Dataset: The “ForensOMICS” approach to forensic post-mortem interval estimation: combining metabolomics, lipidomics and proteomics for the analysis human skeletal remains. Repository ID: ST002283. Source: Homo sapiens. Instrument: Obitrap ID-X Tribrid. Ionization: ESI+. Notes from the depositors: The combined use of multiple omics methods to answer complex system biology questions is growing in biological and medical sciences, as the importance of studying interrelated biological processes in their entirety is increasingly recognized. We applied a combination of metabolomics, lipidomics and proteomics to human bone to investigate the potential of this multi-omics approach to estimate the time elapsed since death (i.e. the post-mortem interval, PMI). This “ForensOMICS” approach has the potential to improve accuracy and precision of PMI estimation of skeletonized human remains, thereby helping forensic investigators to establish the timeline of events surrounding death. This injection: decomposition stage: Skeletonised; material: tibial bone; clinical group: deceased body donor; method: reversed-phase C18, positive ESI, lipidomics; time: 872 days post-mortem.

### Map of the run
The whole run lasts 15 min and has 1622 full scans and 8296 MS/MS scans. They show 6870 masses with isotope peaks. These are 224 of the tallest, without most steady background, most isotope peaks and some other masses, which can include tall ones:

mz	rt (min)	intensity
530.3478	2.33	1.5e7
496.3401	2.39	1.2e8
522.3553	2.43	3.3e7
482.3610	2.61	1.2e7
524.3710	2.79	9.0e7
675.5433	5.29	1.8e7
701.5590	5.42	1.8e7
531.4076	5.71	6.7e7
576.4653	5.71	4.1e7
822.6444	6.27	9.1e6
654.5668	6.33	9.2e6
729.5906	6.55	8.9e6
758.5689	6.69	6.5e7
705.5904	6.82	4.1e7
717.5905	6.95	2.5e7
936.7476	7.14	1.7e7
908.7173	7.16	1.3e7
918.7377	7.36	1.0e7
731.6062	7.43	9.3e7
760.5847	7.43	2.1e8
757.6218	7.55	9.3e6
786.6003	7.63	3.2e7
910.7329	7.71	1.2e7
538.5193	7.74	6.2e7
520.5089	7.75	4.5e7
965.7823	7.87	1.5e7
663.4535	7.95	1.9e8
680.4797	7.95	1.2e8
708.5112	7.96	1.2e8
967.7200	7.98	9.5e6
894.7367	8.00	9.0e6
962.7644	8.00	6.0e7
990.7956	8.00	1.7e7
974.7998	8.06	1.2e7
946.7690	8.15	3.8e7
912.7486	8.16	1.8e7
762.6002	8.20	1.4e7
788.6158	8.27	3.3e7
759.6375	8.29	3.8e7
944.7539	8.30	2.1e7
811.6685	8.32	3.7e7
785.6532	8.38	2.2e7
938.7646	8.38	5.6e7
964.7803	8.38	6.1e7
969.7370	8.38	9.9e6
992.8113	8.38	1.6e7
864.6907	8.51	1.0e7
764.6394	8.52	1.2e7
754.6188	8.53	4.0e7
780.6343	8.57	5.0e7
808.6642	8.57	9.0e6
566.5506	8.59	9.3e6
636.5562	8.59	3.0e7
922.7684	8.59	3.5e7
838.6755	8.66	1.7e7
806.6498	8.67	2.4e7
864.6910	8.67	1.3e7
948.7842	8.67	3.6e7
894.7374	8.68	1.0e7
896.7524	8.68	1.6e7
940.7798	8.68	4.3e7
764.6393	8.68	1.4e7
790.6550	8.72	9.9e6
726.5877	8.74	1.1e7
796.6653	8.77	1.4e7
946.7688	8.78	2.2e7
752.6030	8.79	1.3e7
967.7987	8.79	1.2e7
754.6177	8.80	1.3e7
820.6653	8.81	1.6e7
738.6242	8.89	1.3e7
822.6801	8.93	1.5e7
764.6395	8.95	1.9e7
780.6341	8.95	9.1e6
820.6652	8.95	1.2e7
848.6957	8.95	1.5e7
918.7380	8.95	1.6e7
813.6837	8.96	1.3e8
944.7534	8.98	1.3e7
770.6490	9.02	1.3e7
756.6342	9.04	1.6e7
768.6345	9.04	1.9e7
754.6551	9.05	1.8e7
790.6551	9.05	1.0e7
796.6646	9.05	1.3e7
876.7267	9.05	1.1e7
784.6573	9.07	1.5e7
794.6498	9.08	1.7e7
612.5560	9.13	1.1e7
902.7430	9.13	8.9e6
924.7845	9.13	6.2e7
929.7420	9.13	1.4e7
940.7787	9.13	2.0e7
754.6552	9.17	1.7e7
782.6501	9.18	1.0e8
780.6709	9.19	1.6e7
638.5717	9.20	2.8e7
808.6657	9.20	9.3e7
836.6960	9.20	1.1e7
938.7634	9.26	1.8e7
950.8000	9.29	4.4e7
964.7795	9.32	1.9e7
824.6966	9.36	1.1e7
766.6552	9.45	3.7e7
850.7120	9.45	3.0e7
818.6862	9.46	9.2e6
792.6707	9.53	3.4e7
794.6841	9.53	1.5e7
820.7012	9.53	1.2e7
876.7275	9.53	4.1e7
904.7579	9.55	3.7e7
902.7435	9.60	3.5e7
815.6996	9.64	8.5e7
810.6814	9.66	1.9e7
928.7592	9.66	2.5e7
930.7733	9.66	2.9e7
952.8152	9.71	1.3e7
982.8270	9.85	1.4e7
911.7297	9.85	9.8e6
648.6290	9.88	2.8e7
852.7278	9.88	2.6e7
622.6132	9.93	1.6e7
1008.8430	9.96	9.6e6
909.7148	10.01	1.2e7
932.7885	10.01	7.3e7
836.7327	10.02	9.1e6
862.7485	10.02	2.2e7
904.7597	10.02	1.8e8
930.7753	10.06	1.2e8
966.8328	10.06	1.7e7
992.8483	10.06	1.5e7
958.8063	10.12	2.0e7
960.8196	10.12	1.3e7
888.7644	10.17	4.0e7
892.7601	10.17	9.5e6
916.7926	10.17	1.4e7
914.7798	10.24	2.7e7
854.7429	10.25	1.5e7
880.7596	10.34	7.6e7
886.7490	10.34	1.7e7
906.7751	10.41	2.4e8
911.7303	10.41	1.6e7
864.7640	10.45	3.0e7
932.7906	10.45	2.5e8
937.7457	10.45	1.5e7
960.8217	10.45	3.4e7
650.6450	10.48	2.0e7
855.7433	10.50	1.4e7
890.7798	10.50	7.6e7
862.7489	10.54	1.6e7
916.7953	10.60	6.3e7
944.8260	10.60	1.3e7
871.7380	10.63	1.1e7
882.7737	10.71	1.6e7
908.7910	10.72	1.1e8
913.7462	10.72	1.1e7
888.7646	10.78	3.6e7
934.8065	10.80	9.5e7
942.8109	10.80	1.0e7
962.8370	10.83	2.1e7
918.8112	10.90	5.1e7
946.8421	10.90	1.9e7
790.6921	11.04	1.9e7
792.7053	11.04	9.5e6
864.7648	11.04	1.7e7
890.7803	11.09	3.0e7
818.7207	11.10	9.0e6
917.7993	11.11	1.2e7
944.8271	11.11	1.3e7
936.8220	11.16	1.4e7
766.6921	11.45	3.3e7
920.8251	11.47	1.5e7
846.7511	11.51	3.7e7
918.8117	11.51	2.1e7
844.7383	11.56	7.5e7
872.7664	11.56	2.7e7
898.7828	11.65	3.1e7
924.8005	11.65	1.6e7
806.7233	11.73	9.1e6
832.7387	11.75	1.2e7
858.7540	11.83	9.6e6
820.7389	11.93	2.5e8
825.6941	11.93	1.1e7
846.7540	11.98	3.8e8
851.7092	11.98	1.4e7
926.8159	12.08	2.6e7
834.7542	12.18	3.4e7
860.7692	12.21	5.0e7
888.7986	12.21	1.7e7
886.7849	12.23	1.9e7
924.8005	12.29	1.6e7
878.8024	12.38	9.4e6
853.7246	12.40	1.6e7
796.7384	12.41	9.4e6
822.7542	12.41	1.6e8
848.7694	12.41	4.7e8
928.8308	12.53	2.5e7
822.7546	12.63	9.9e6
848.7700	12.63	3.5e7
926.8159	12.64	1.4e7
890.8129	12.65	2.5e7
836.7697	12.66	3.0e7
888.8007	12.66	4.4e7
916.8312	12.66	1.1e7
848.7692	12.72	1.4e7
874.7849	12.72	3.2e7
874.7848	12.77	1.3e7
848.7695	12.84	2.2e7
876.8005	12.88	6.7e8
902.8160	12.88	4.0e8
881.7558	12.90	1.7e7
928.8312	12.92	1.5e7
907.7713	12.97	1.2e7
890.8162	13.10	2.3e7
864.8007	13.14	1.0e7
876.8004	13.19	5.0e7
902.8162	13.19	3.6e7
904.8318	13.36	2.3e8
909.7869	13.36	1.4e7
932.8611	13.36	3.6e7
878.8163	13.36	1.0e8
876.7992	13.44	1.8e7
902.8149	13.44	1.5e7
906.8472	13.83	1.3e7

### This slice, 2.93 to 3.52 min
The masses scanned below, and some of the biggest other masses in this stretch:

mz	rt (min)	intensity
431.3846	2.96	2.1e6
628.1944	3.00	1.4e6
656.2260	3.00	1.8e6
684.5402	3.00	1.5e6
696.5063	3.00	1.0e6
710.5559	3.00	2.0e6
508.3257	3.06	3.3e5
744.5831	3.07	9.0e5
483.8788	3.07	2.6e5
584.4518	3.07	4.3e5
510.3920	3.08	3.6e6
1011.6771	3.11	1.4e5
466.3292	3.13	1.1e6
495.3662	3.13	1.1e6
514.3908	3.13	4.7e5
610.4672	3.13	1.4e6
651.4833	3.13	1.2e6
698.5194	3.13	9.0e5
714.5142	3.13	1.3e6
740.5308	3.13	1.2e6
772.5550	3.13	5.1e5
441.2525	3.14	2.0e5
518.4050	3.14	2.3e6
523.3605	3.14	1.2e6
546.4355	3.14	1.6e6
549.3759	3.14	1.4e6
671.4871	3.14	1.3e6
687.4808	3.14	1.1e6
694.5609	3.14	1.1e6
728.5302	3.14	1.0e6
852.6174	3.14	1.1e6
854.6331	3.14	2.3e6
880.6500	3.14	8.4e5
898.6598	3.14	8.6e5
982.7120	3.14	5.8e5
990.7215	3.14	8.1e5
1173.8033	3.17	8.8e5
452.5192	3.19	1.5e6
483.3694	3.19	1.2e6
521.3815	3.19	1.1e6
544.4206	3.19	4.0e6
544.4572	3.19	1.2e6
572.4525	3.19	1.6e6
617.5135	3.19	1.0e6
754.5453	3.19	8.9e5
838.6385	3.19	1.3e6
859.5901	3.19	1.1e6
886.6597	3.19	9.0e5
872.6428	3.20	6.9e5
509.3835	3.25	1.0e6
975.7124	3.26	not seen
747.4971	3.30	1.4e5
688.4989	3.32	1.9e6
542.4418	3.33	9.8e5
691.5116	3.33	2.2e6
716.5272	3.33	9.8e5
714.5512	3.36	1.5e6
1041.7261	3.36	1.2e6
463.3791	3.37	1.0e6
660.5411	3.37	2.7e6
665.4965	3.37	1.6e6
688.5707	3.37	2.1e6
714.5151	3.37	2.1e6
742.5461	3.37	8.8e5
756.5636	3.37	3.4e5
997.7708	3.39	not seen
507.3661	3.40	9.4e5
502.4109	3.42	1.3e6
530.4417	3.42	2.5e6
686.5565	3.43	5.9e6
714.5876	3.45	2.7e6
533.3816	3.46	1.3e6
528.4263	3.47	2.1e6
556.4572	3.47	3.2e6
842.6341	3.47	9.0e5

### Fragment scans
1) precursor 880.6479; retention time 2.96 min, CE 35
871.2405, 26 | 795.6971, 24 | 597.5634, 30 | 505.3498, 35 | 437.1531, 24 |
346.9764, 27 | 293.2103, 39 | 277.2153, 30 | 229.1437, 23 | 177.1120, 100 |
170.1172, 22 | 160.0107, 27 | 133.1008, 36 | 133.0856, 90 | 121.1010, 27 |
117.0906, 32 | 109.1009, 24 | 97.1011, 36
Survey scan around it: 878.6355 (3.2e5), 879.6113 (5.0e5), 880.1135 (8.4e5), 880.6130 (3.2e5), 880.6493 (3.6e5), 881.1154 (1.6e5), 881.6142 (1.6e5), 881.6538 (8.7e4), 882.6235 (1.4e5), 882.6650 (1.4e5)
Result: Small ions: 170.1172 C9H16NO2+, 117.0906 C6H13O2+, 109.1009 C8H13+, 97.1011 C7H13+. The spectrum may be mixed.

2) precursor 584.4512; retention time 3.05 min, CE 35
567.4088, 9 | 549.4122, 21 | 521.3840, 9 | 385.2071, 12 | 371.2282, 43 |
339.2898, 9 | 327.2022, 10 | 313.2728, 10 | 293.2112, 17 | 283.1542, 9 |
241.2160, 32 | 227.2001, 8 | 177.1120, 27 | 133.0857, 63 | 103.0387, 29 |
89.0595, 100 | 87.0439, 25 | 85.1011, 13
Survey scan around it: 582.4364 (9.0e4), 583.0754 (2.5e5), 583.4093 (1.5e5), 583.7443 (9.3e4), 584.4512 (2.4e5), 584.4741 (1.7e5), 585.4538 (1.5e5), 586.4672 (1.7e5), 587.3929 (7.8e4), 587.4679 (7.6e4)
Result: Ion formula probably C33H62NO7+. The call may need more than this one scan. (p = 0.75).
Assigned peaks:
m/z 549.4122 C33H57O6+ loss of H2O + NH3
m/z 521.3840 C31H53O6+
m/z 371.2282 C19H33NO6+•
m/z 339.2898 C21H39O3+
m/z 327.2022 C17H29NO5+•
m/z 313.2728 C19H37O3+
m/z 293.2112 C18H29O3+
m/z 283.1542 C15H23O5+
m/z 241.2160 C15H29O2+
m/z 227.2001 C14H27O2+
m/z 103.0387 C4H7O3+
m/z 87.0439 C4H7O2+
m/z 85.1011 C6H13+

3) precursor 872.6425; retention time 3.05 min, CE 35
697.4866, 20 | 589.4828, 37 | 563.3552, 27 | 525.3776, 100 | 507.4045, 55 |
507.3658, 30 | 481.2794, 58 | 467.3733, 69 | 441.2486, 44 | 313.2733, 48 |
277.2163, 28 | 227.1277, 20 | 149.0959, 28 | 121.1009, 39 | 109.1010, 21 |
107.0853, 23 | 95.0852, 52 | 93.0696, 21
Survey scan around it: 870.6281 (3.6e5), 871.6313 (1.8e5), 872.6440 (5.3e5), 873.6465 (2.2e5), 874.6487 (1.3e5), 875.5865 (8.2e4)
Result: Small ions: 149.0959 C10H13O+, 109.1010 C8H13+, 107.0853 C8H11+, 95.0852 C7H11+, 93.0696 C7H9+.

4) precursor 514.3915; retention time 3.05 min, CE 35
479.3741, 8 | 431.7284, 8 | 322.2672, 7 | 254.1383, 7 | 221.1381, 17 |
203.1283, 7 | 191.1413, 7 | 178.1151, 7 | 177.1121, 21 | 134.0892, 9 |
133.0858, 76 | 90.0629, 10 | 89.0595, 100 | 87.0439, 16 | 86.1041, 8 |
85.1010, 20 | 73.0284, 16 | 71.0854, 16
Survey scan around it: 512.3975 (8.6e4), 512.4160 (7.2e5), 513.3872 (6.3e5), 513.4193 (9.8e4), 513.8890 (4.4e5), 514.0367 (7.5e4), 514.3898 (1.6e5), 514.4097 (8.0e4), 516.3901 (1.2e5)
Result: Small ions: 89.0595 C4H9O2+, 87.0439 C4H7O2+, 85.1010 C6H13+, 73.0284 C3H5O2+, 71.0854 C5H11+. Commonly read as 89.0595 (polyethylene glycol unit), though other structures fit. The spectrum may be mixed.

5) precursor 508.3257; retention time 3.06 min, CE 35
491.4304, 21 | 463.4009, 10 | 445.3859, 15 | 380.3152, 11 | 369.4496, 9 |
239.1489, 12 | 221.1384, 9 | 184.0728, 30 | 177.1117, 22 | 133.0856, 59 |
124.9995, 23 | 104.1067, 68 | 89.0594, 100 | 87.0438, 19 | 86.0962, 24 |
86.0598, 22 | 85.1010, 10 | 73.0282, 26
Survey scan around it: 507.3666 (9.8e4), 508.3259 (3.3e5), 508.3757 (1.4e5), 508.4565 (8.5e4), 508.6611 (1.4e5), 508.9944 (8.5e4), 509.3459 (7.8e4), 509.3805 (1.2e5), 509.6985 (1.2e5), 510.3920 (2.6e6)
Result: Ion formula probably C28H46NO7+. The call may need more than this one scan. (p = 0.65) The spectrum may be mixed.
Assigned peaks:
m/z 380.3152 C23H42NO3+
m/z 239.1489 C10H23O6+
m/z 104.1067 C5H14NO+
m/z 87.0438 C4H7O2+
m/z 86.0962 C5H12N+
m/z 86.0598 C4H8NO+
m/z 85.1010 C6H13+
m/z 73.0282 C3H5O2+

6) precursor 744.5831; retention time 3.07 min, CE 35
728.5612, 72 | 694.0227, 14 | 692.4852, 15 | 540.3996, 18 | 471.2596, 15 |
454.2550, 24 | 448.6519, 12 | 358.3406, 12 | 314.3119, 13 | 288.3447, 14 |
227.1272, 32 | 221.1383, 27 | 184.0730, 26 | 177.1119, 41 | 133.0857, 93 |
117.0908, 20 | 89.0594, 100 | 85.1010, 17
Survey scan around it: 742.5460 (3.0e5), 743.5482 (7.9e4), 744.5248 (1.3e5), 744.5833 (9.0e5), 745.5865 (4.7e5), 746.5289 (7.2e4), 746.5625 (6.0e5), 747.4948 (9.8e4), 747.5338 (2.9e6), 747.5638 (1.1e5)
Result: Ion formula probably C38H82NO12+. (p = 0.60).
Structure candidates for C38H78O12 [M+NH4]+, most likely first:
CCCCCCCCCCCCCCCCOCCOCCOCCOCCOCCOCCOCCOCCOCCOCCOCCO (0.15)
not listed (0.85)
Assigned peaks:
m/z 227.1272 C12H19O4+
m/z 221.1383 C10H21O5+
m/z 177.1119 C8H17O4+
m/z 117.0908 C6H13O2+
m/z 89.0594 C4H9O2+
m/z 85.1010 C6H13+

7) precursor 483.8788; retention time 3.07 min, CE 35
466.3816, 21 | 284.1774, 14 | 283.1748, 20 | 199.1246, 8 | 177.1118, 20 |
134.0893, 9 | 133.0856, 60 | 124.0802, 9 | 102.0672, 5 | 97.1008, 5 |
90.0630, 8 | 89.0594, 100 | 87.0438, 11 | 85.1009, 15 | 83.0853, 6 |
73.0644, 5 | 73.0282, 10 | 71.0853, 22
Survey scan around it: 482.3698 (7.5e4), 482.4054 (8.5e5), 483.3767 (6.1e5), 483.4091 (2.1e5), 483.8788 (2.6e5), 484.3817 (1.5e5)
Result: Small ions: 89.0594 C4H9O2+, 87.0438 C4H7O2+, 85.1009 C6H13+, 83.0853 C6H11+, 73.0282 C3H5O2+, 71.0853 C5H11+. Commonly read as 89.0594 (polyethylene glycol unit), though other structures fit. The spectrum may be mixed.

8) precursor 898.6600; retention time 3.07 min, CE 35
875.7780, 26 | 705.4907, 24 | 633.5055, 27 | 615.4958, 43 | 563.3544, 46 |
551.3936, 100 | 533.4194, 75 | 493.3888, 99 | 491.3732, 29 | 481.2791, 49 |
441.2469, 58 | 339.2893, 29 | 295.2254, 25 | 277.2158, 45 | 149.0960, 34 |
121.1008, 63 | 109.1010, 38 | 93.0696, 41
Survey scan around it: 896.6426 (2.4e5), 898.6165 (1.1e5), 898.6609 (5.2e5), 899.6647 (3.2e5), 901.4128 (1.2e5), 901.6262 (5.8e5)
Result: Small ions: 149.0960 C10H13O+, 109.1010 C8H13+, 93.0696 C7H9+.

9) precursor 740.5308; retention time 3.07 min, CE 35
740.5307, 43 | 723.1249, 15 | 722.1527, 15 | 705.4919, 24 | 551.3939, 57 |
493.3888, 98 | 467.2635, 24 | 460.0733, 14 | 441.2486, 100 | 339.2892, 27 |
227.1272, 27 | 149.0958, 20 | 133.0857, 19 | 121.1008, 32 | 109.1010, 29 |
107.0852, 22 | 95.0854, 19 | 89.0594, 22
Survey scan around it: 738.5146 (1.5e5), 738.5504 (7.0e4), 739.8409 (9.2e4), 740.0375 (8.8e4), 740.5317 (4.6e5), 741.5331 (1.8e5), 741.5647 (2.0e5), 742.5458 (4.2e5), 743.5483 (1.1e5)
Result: Precursor loses H2O + NH3 to 705.4919. Ranked ion formulas (unconfirmed): C41H74NO10+, score 0.74. Under C41H74NO10+: assigned ions: 705.4919 C41H69O9+, 551.3939 C32H55O7+, 493.3888 C30H53O5+, 467.2635 C25H39O8+, 441.2486 C23H37O8+, 339.2892 C21H39O3+, 227.1272 C12H19O4+, 149.0958 C10H13O+, 109.1010 C8H13+, 107.0852 C8H11+, 95.0854 C7H11+.

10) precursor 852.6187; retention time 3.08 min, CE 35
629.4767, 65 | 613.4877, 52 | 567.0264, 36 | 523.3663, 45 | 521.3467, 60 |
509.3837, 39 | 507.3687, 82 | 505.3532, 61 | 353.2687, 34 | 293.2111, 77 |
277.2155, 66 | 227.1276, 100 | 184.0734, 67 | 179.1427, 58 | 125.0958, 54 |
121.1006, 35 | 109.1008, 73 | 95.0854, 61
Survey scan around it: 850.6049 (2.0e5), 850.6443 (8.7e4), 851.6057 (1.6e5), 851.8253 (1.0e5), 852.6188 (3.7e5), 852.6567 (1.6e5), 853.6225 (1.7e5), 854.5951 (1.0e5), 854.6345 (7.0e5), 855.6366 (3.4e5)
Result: Small ions: 125.0958 C8H13O+, 109.1008 C8H13+, 95.0854 C7H11+.

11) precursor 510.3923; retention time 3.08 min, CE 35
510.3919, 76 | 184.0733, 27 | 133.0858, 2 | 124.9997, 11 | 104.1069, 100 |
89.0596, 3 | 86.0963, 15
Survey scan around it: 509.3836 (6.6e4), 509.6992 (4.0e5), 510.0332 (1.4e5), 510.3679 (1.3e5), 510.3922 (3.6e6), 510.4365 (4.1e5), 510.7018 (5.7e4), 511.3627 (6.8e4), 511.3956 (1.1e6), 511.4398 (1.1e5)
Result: Likely the lipid LPC O-18:0 (C26H56NO6P, [M+H]+). (p = 0.77).
Assigned peaks:
m/z 510.3919 C26H57NO6P+ (precursor)
m/z 184.0733 C5H15NO4P+
m/z 124.9997 C2H6O4P+
m/z 104.1069 C5H14NO+
m/z 86.0963 C5H12N+

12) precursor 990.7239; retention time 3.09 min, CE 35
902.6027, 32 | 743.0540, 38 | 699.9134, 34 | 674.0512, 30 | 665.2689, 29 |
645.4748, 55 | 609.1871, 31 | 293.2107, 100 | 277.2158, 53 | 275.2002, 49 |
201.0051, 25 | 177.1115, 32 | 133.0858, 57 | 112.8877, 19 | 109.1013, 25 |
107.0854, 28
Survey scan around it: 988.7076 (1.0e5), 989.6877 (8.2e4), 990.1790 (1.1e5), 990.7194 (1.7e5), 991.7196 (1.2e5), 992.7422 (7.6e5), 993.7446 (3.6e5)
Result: Small ions: 109.1013 C8H13+, 107.0854 C8H11+.

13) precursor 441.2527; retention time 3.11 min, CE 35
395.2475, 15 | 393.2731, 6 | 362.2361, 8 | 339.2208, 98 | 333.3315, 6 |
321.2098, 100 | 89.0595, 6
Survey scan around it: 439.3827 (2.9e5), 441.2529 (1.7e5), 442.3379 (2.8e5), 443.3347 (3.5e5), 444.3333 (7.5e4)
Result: Precursor loses CH2O2 to 395.2475. Ranked ion formulas (unconfirmed): C21H37N4O4S+, score 0.56. If right, neutral C21H36N4O4S, [M+H]+. Under C21H37N4O4S+: assigned product ions: 395.2475 C20H35N4O2S+, 339.2208 C17H31N4OS+.

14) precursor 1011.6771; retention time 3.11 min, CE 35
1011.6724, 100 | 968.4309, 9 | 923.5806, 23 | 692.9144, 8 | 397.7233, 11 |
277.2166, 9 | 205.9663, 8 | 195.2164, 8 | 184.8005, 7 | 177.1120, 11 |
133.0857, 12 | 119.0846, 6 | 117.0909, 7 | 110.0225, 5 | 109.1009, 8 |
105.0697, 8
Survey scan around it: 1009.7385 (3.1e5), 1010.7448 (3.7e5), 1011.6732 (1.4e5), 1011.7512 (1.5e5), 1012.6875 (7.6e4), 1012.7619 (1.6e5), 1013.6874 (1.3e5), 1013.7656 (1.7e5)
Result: Small ions: 119.0846 C9H11+, 117.0909 C6H13O2+, 109.1009 C8H13+, 105.0697 C8H9+. The spectrum may be mixed.

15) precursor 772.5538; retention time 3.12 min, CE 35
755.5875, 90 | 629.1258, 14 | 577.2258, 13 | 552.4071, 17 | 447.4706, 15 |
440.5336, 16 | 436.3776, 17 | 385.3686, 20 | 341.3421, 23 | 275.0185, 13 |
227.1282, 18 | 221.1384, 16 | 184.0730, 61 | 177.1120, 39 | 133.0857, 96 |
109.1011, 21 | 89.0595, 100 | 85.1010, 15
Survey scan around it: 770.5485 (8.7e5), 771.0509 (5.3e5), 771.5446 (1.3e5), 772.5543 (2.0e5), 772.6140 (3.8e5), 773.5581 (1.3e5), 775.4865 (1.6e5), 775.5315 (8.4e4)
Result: Small ions: 109.1011 C8H13+, 89.0595 C4H9O2+, 85.1010 C6H13+. Commonly read as 89.0595 (polyethylene glycol unit), though other structures fit. The spectrum may be mixed.

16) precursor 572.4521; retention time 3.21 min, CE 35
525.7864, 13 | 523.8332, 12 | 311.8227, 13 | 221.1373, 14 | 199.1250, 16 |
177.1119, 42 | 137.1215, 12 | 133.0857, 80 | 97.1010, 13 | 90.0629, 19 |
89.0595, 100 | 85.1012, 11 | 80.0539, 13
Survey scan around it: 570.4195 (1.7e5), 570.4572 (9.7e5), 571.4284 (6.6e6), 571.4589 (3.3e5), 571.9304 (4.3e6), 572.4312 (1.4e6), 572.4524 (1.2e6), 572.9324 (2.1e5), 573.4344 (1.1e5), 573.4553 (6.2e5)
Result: Ranked ion formulas (unconfirmed): C32H62NO7+, score 0.79. Under C32H62NO7+: fragment formulas: 97.1010 C7H13+, 85.1012 C6H13+. The spectrum may be mixed.

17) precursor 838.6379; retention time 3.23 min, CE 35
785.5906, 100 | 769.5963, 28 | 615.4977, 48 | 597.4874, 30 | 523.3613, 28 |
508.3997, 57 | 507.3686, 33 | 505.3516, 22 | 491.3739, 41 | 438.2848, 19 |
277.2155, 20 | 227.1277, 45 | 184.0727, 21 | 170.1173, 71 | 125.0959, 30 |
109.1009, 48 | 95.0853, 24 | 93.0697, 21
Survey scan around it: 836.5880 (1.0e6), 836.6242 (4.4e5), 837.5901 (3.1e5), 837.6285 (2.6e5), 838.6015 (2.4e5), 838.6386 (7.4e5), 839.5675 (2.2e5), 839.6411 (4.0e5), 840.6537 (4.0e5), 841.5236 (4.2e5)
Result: Small ions: 170.1173 C9H16NO2+, 125.0959 C8H13O+, 109.1009 C8H13+, 95.0853 C7H11+, 93.0697 C7H9+.

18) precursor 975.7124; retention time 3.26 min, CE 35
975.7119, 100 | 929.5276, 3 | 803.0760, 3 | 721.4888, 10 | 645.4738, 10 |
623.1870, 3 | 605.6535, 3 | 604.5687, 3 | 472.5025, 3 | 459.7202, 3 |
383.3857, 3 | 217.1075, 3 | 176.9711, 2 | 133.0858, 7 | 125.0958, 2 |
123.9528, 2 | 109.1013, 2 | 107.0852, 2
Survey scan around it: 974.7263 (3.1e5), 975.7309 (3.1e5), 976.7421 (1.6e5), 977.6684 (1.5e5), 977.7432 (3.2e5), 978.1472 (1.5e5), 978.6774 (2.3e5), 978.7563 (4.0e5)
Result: Small ions: 125.0958 C8H13O+, 109.1013 C8H13+, 107.0852 C8H11+.

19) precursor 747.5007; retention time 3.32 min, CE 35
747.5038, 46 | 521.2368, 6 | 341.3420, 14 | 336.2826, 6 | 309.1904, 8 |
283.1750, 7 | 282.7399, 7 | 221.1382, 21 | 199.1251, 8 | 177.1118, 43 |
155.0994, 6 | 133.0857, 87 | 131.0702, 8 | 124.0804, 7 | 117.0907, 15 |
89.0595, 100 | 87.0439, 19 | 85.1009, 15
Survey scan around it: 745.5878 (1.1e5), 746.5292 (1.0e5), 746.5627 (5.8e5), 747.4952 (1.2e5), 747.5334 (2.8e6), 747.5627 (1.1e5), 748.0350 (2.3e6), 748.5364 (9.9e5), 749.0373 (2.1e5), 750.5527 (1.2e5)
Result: Small ions: 131.0702 C6H11O3+, 117.0907 C6H13O2+, 89.0595 C4H9O2+, 87.0439 C4H7O2+, 85.1009 C6H13+. Commonly read as 89.0595 (polyethylene glycol unit), though other structures fit. The spectrum may be mixed.

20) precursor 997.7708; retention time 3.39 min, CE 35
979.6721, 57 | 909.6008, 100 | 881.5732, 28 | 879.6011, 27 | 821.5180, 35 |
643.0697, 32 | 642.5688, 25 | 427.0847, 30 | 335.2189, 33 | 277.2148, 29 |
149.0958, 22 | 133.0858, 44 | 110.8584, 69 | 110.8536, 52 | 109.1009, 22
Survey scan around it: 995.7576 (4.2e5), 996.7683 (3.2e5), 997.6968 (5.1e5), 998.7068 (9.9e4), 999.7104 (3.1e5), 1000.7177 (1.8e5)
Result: Small ions: 149.0958 C10H13O+, 109.1009 C8H13+.

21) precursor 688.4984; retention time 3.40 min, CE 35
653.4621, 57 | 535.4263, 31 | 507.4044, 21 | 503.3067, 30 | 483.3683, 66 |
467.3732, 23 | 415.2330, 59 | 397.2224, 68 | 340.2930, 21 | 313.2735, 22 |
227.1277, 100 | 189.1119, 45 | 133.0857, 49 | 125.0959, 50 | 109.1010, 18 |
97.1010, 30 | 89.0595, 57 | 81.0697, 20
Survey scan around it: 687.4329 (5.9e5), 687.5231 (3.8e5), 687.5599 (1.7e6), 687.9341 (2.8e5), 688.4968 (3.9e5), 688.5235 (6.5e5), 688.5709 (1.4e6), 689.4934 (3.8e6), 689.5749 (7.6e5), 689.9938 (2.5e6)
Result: Ion formula C37H70NO10+; adduct and structure open. (p = 0.99).
Assigned peaks:
m/z 653.4621 C37H65O9+ loss of H2O + NH3
m/z 507.4044 C31H55O5+
m/z 503.3067 C25H45NO9+•
m/z 483.3683 C28H51O6+
m/z 467.3732 C28H51O5+
m/z 415.2330 C21H35O8+
m/z 313.2735 C19H37O3+
m/z 227.1277 C12H19O4+
m/z 189.1119 C9H17O4+
m/z 125.0959 C8H13O+
m/z 109.1010 C8H13+
m/z 97.1010 C7H13+
m/z 81.0697 C6H9+

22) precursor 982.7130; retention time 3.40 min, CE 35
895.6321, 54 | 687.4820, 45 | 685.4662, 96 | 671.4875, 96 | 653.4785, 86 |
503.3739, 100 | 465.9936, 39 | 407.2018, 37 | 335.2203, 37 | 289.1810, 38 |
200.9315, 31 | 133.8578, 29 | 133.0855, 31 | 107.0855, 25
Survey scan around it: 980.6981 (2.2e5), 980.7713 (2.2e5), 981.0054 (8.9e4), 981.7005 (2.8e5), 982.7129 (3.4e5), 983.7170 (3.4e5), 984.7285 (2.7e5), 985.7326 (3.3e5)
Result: Small ions: 107.0855 C8H11+.

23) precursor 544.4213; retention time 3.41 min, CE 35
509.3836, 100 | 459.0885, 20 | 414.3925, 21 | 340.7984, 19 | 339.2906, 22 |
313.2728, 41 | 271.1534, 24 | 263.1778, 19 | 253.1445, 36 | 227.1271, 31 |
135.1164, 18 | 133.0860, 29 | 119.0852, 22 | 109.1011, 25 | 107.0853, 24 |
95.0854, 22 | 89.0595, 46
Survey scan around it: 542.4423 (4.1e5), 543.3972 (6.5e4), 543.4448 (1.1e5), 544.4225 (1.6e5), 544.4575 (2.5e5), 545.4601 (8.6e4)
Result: Ion formula C30H58NO7+; adduct and structure open. This scan alone may not settle the call. (p = 0.94) The spectrum may be mixed.
Assigned peaks:
m/z 509.3836 C30H53O6+ loss of H2O + NH3
m/z 414.3925 C25H52NO3+
m/z 313.2728 C19H37O3+
m/z 271.1534 C14H23O5+
m/z 263.1778 C20H23+
m/z 253.1445 C17H19NO+•
m/z 227.1271 C12H19O4+
m/z 119.0852 C9H11+
m/z 109.1011 C8H13+
m/z 107.0853 C8H11+
m/z 95.0854 C7H11+

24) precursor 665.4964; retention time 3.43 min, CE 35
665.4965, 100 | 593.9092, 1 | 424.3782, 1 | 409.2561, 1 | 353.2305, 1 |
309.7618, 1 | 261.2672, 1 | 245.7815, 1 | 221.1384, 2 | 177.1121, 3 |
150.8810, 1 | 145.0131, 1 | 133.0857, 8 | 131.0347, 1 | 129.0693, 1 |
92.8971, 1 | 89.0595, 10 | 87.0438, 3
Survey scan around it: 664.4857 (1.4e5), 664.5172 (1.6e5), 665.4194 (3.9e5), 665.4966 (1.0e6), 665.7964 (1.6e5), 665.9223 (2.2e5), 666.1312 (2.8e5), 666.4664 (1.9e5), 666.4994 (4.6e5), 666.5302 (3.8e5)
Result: Ion formula probably C37H70NaO8+. (p = 0.53) The spectrum may be mixed.
Assigned peaks:
m/z 665.4965 C37H70NaO8+ (precursor)
m/z 409.2561 C21H38NaO6+
m/z 145.0131 C5H5O5+
m/z 129.0693 C10H9+
m/z 87.0438 C4H7O2+

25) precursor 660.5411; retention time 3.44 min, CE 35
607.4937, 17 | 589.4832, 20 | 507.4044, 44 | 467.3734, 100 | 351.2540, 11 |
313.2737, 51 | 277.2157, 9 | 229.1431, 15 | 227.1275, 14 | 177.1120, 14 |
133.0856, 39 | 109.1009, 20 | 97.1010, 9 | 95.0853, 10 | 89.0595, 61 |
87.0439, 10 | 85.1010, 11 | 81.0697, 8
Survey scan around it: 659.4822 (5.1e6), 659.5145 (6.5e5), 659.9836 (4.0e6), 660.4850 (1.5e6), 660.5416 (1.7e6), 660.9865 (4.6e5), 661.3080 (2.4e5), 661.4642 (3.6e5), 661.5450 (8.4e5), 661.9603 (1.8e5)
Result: Ion formula probably C37H74NO8+. (p = 0.69) The spectrum may be mixed.
Assigned peaks:
m/z 607.4937 C37H67O6+ loss of 2 H2O + NH3
m/z 589.4832 C37H65O5+
m/z 351.2540 C21H35O4+
m/z 313.2737 C19H37O3+
m/z 277.2157 C18H29O2+
m/z 229.1431 C12H21O4+
m/z 227.1275 C12H19O4+
m/z 109.1009 C8H13+
m/z 97.1010 C7H13+
m/z 95.0853 C7H11+
m/z 87.0439 C4H7O2+
m/z 85.1010 C6H13+
m/z 81.0697 C6H9+

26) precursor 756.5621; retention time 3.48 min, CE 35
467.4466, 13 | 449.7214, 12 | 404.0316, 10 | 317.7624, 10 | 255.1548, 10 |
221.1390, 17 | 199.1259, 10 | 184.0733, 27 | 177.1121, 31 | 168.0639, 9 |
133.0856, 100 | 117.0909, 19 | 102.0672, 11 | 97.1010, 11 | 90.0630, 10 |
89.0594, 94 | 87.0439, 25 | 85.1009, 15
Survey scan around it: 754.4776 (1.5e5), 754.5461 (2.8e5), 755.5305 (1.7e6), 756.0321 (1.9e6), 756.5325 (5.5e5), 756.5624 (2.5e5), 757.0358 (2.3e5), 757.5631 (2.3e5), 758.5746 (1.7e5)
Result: Small ions: 117.0909 C6H13O2+, 97.1010 C7H13+, 89.0594 C4H9O2+, 87.0439 C4H7O2+, 85.1009 C6H13+. Commonly read as 89.0594 (polyethylene glycol unit), though other structures fit. The spectrum may be mixed.

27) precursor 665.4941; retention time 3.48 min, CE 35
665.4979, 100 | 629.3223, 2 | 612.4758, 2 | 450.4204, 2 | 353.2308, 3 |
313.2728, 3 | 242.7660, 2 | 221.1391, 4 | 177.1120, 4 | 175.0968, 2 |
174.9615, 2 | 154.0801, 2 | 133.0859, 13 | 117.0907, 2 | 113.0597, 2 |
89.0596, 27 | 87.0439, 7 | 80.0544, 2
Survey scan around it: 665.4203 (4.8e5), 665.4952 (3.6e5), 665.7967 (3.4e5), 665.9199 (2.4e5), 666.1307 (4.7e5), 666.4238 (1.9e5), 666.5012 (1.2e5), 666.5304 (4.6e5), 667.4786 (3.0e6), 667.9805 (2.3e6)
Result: Ion formula probably C37H70NaO8+. (p = 0.53) The spectrum may be mixed.
Assigned peaks:
m/z 665.4979 C37H70NaO8+ (precursor)
m/z 313.2728 C19H37O3+
m/z 175.0968 C8H15O4+
m/z 117.0907 C6H13O2+
m/z 113.0597 C6H9O2+
m/z 87.0439 C4H7O2+

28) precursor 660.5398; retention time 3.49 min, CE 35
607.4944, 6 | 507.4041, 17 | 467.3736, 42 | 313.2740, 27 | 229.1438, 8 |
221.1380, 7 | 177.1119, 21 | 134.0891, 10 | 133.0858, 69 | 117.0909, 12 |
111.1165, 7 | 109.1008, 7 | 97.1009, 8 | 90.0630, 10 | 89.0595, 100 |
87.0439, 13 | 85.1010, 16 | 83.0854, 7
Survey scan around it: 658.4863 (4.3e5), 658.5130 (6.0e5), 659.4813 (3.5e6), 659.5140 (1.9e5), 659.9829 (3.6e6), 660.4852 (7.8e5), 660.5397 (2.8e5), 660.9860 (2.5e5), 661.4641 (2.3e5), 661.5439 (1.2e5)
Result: Ion formula probably C37H74NO8+. (p = 0.69) The spectrum may be mixed.
Assigned peaks:
m/z 607.4944 C37H67O6+ loss of 2 H2O + NH3
m/z 313.2740 C19H37O3+
m/z 229.1438 C12H21O4+
m/z 117.0909 C6H13O2+
m/z 111.1165 C8H15+
m/z 109.1008 C8H13+
m/z 97.1009 C7H13+
m/z 87.0439 C4H7O2+
m/z 85.1010 C6H13+
m/z 83.0854 C6H11+

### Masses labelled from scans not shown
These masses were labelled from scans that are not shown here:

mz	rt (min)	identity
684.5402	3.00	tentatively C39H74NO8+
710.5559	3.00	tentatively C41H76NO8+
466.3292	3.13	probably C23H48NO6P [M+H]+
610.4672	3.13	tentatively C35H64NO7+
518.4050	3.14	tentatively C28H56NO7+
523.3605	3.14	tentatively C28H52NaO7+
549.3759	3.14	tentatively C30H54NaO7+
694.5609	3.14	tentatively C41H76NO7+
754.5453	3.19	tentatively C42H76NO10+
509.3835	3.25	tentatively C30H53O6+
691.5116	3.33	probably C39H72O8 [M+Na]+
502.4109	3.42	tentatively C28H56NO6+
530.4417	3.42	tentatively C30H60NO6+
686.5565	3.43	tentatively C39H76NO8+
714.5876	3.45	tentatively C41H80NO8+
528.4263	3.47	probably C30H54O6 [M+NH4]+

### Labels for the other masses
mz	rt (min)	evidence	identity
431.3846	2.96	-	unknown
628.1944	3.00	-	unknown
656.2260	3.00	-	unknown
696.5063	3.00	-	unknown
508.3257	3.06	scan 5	tentatively C28H46NO7+ (the spectrum may be mixed)
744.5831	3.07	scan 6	tentatively C38H82NO12+
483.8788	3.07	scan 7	unknown
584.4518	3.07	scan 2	tentatively C33H62NO7+
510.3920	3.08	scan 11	likely LPC O-18:0, C26H56NO6P [M+H]+
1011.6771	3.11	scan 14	unknown
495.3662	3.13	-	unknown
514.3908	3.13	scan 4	unknown
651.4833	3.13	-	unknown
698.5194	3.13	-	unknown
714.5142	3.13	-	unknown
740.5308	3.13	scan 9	unknown
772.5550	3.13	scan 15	unknown
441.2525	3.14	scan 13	unknown
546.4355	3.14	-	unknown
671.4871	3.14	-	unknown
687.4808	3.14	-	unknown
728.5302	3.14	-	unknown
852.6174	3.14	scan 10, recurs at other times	unknown (perhaps background, or a peak's tail)
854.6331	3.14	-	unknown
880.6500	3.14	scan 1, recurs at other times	unknown (perhaps background, or a peak's tail)
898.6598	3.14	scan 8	unknown
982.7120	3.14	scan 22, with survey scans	probably an isotope peak of 981.7000
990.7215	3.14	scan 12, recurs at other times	unknown (perhaps background, or a peak's tail)
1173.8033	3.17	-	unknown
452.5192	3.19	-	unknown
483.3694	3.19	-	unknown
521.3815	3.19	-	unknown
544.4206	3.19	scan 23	probably C30H58NO7+ (the spectrum may be mixed)
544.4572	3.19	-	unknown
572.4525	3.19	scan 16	unknown
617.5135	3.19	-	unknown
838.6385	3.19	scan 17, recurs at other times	unknown (perhaps background, or a peak's tail)
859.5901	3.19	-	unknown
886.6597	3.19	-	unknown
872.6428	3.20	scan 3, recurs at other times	unknown (perhaps background, or a peak's tail)
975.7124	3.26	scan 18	unknown
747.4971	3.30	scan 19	unknown
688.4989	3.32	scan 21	C37H70NO10+
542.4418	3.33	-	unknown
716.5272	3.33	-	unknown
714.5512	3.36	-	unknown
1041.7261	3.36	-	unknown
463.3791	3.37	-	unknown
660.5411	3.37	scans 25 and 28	tentatively C37H74NO8+ (the spectrum may be mixed)
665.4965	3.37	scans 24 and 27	tentatively C37H70NaO8+ (the spectrum may be mixed)
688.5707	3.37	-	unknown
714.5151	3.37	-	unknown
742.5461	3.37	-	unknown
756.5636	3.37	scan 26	unknown
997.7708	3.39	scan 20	unknown
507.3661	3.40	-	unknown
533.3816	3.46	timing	probably [M+Na]+ of the molecule that gives 528.4263 (C30H54O6)
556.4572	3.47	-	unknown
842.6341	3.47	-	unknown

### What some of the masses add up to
- At 3.47 min, 2 masses probably come from one molecule, C30H54O6: 528.4263 [M+NH4]+ and 533.3816 [M+Na]+.